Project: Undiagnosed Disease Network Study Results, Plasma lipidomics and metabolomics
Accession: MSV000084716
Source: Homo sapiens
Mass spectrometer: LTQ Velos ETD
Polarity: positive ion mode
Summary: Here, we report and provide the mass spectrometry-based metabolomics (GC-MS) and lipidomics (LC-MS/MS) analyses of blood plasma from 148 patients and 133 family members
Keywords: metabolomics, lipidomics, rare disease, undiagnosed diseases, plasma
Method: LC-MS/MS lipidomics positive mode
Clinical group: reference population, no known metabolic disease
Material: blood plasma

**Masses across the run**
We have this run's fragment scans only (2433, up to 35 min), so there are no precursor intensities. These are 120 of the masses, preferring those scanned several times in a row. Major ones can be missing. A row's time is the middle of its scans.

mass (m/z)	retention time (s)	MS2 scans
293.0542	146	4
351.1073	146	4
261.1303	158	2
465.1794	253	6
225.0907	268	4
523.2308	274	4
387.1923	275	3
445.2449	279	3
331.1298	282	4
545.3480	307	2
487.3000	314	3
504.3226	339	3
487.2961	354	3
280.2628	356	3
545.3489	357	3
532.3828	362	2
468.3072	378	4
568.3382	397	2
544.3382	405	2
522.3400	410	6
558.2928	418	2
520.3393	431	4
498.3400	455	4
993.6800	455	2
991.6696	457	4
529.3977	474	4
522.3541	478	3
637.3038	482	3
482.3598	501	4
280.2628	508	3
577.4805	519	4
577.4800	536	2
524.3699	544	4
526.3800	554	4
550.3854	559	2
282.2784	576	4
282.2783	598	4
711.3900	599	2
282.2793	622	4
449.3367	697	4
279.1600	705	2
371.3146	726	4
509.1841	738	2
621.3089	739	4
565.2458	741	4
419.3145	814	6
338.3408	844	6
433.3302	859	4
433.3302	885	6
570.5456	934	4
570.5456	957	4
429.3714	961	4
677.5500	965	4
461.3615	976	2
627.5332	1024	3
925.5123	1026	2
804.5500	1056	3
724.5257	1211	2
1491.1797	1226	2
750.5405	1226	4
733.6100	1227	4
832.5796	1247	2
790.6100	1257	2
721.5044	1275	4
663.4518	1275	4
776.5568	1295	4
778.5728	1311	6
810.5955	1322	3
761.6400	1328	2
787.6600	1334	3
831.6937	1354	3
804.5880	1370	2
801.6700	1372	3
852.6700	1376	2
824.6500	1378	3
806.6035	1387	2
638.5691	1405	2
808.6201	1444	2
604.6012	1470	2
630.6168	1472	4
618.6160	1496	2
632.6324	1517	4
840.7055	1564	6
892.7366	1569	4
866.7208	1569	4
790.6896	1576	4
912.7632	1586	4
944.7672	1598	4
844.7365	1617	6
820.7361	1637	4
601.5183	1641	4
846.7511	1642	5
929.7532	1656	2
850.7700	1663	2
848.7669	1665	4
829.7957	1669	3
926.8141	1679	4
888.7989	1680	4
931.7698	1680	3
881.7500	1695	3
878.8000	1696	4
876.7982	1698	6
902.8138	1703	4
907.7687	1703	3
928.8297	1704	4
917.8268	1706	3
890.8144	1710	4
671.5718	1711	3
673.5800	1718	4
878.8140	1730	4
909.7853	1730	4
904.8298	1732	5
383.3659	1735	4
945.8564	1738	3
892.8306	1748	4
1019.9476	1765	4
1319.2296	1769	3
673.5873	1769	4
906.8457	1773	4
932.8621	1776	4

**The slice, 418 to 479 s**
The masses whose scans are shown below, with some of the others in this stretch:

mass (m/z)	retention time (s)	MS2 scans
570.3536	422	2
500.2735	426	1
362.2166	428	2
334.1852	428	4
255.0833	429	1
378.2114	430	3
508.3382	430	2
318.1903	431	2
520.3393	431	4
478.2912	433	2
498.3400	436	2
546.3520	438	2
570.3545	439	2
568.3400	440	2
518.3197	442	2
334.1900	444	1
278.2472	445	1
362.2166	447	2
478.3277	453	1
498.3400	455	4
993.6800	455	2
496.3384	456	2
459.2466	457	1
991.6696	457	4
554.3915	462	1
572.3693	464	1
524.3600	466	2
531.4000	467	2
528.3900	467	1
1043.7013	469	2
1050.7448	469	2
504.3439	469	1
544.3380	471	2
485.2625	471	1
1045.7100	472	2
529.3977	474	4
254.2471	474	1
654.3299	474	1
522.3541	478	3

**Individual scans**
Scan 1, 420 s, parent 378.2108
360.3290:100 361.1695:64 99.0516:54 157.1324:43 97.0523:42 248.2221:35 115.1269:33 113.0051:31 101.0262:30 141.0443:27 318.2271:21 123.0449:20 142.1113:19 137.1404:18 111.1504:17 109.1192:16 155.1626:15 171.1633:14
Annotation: Ion formula probably C17H32NO8+. This scan alone may not settle the call.

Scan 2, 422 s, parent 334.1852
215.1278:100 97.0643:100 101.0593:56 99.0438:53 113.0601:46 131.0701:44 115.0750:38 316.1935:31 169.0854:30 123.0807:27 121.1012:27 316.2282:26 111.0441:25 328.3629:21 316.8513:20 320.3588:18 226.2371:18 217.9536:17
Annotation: Ion C15H28NO7+, likely [M+NH4]+ of C15H24O7; structure open. This scan alone may not settle the call.

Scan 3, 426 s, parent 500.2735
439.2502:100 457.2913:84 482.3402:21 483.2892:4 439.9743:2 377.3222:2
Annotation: Ion formula C23H44NNaO7P+; adduct and structure open. This scan alone may not settle the call.

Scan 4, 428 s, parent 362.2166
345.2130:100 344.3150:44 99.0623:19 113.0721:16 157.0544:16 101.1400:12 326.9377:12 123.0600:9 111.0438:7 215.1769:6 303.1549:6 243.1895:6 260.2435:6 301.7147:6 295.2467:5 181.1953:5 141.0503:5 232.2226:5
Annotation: Ion formula C17H32NO7+; adduct and structure open. This scan alone may not settle the call.

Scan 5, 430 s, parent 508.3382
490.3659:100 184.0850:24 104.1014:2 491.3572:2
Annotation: Ion formula probably C25H51NO7P+. This scan alone may not settle the call. Much of the strong signal is not assigned to this ion.

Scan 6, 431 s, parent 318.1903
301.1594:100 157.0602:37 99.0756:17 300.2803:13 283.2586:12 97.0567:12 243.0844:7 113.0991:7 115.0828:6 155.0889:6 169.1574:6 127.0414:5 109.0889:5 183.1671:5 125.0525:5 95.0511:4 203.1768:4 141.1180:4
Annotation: Ion formula C15H28NO6+; adduct and structure open. This scan alone may not settle the call.

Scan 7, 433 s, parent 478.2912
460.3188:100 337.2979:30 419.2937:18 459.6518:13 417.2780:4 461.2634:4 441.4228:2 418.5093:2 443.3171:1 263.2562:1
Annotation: Ion formula C23H45NO7P+; adduct and structure open. This scan alone may not settle the call.

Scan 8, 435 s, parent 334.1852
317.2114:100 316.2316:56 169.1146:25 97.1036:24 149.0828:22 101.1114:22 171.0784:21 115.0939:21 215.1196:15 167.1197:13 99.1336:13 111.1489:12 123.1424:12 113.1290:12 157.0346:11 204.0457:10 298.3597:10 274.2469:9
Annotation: Ion formula C15H28NO7+; adduct and structure open. This scan alone may not settle the call.

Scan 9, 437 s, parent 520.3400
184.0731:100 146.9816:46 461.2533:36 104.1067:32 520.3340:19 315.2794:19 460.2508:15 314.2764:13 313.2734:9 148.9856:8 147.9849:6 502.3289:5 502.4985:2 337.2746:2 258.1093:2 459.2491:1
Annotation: Tentatively the lipid LPC 18:2 (C26H50NO7P, [M+H]+).

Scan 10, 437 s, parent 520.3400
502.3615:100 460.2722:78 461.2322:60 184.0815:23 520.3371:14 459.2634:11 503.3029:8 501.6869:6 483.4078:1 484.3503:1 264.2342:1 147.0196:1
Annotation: Ion formula probably C26H51NO7P+. This scan alone may not settle the call. Much of the strong signal is not assigned to this ion.

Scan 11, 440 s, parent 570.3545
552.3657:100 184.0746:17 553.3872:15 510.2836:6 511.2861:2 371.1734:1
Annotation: Ion formula C30H53NO7P+; adduct and structure open. This scan alone may not settle the call. Much of the strong signal is not assigned to this ion.

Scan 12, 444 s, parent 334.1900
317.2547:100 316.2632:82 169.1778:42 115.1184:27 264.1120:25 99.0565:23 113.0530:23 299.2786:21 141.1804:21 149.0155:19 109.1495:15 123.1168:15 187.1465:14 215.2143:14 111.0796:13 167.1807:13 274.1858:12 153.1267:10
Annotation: Low-mass fragments fit 153.1267 C10H17O+, 123.1168 C9H15+. No formula scored well. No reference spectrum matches.

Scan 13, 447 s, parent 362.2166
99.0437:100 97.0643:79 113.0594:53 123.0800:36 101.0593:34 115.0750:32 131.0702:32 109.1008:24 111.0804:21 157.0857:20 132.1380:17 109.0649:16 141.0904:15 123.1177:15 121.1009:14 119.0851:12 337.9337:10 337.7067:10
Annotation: Ion C17H32NO7+, likely [M+NH4]+ of C17H28O7; structure open.

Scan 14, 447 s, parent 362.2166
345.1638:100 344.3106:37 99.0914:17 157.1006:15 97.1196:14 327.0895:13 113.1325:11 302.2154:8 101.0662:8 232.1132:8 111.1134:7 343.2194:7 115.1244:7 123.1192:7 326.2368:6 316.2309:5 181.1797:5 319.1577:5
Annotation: Ion formula C17H32NO7+; adduct and structure open. This scan alone may not settle the call.

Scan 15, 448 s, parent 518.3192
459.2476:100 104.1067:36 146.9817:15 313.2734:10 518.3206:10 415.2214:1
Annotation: Probably LPC 16:0, C24H50NO7P, as [M+Na]+.

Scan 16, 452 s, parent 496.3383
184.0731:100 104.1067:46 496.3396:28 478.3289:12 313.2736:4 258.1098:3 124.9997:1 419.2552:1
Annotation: LPC 16:0, C24H50NO7P, [M+H]+; lysophosphatidylcholine by its class-specific fragments.

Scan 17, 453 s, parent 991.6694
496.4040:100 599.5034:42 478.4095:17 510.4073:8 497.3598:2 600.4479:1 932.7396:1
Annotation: Elutes with scan 16, and together they fit one molecule, C24H50NO7P, as [M+H]+ there and [2M+H]+ here. The ion is then C48H101N2O14P2+.

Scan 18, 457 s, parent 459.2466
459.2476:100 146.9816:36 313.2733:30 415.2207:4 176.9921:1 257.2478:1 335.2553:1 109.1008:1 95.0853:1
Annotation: Tentatively C=COP(=O)(O)OCC(O)COC(=O)CCCCCCCCCCCCCCC or a related isomer (C21H41O7P, [M+Na]+).
Candidates for C21H41O7P [M+Na]+, with the chance of each: 25% C=COP(=O)(O)OCC(O)COC(=O)CCCCCCCCCCCCCCC; 10% CCCCCCCCCCCCCCCC(=O)OCC(O)COP1(=O)OCCO1 (in silico); 65% not listed

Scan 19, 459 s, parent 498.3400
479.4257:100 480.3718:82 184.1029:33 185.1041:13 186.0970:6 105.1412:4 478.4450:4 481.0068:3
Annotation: Ion formula probably C27H48NO7+. This scan alone may not settle the call. Much of the strong signal is not assigned to this ion.

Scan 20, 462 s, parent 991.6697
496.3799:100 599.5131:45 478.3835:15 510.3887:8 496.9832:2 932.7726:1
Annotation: Appears at about the same time as scan 16, and the two masses fit one molecule, C24H50NO7P, as [M+H]+ there and [2M+H]+ here. The ion is then C48H101N2O14P2+.

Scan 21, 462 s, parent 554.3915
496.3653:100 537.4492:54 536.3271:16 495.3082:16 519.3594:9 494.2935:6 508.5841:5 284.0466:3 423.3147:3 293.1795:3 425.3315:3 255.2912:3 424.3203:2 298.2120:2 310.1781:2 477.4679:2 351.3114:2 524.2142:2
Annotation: Ion formula probably C26H57N3O7P+. This scan alone may not settle the call.

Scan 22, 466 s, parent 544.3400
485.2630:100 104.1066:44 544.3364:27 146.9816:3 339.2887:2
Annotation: Ion formula probably C28H51NO7P+.

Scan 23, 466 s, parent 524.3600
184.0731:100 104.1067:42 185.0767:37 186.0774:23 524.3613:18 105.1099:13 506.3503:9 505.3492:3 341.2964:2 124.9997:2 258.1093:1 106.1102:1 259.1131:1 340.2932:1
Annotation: Ion formula C26H53NO7P+; adduct and structure open. What was isolated is the M+2 isotope of that ion.

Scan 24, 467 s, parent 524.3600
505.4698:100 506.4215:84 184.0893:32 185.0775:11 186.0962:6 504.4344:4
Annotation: Ion formula probably C26H53NO7P+. What was isolated is the M+2 isotope of that ion.

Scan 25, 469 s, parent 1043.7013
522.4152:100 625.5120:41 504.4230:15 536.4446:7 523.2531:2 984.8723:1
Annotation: Ion formula probably C52H105N2O14P2+. This scan alone may not settle the call. Much of the strong signal is not assigned to this ion.

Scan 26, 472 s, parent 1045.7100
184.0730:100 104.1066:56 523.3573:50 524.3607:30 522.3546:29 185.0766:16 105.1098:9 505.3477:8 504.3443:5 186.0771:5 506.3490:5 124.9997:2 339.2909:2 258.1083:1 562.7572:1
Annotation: Ion formula probably C52H105N2O14P2+. What was isolated is the M+2 isotope of that ion.

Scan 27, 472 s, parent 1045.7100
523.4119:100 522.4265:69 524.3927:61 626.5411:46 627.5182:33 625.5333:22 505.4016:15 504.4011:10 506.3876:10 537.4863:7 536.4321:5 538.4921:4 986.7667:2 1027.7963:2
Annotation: Ion formula probably C52H105N2O14P2+. What was isolated is the M+2 isotope of that ion.

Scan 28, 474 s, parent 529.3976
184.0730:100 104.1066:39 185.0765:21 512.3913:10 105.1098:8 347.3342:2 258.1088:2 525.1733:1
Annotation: Low-mass fragments fit 104.1066 C5H14NO+. Often a marker: 104.1066 (choline); isomers are possible. Tentative formulas, best first: C32H53N2O4+, score 0.10. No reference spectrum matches.

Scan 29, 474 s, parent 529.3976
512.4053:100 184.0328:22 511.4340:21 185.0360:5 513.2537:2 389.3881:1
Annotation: Ion formula probably C32H53N2O4+. This scan alone may not settle the call. Much of the strong signal is not assigned to this ion.

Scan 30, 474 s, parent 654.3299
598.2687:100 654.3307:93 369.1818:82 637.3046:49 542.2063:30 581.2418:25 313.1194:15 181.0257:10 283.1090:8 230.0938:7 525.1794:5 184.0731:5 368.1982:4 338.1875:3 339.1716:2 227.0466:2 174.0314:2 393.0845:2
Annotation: Mass differences fit NH3 to 637.3046, C4H8 to 598.2687. Ion formula probably C33H54NO8P2+. This scan alone may not settle the call.

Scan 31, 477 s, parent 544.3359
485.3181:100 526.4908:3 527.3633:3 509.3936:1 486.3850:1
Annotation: Ion formula C26H52NNaO7P+; adduct and structure open. This scan alone may not settle the call. Much of the strong signal is not assigned to this ion.

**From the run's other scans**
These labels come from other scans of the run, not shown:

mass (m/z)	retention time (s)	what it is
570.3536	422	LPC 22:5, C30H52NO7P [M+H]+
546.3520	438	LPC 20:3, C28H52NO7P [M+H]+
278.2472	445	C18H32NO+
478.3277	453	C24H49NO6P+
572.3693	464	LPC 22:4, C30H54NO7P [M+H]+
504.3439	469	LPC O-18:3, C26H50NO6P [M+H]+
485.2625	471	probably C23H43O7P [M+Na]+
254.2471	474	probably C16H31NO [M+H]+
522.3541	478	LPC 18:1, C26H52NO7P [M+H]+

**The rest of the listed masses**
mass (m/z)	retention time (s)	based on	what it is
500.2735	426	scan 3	probably C23H44NNaO7P+
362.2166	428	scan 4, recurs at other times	probably C17H32NO7+ (perhaps background, or a peak's tail)
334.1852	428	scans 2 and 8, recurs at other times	probably C15H24O7 [M+NH4]+ (perhaps background, or a peak's tail)
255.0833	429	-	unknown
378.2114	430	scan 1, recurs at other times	tentatively C17H32NO8+ (perhaps background, or a peak's tail)
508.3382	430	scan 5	tentatively C25H51NO7P+ (the spectrum may be mixed)
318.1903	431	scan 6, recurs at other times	probably C15H28NO6+ (perhaps background, or a peak's tail)
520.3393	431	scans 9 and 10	tentatively LPC 18:2, C26H50NO7P [M+H]+
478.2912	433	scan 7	probably C23H45NO7P+
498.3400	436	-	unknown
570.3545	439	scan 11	probably C30H53NO7P+ (the spectrum may be mixed)
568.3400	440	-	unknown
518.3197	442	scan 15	likely LPC 16:0, C24H50NO7P [M+Na]+
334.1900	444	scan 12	unknown
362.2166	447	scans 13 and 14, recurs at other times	probably C17H28O7 [M+NH4]+ (perhaps background, or a peak's tail)
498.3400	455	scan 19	tentatively C27H48NO7+ (the spectrum may be mixed)
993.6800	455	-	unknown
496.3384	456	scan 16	LPC 16:0, C24H50NO7P [M+H]+
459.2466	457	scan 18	tentatively C=COP(=O)(O)OCC(O)COC(=O)CCCCCCCCCCCCCCC or an isomer, C21H41O7P [M+Na]+
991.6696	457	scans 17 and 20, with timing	probably [2M+H]+ of the molecule that gives 496.3384 (LPC 16:0)
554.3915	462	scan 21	tentatively C26H57N3O7P+
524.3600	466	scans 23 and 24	perhaps an isotope peak of C26H53NO7P+
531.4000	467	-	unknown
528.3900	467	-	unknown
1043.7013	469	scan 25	tentatively C52H105N2O14P2+ (the spectrum may be mixed)
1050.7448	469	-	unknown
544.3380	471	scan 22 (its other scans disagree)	tentatively C28H51NO7P+
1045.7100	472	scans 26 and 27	perhaps an isotope peak of C52H105N2O14P2+
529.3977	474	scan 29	tentatively C32H53N2O4+ (the spectrum may be mixed)
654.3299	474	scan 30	tentatively C33H54NO8P2+

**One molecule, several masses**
- At 456 s, 2 masses probably come from one molecule, LPC 16:0 (C24H50NO7P): 496.3384 [M+H]+ and 991.6696 [2M+H]+.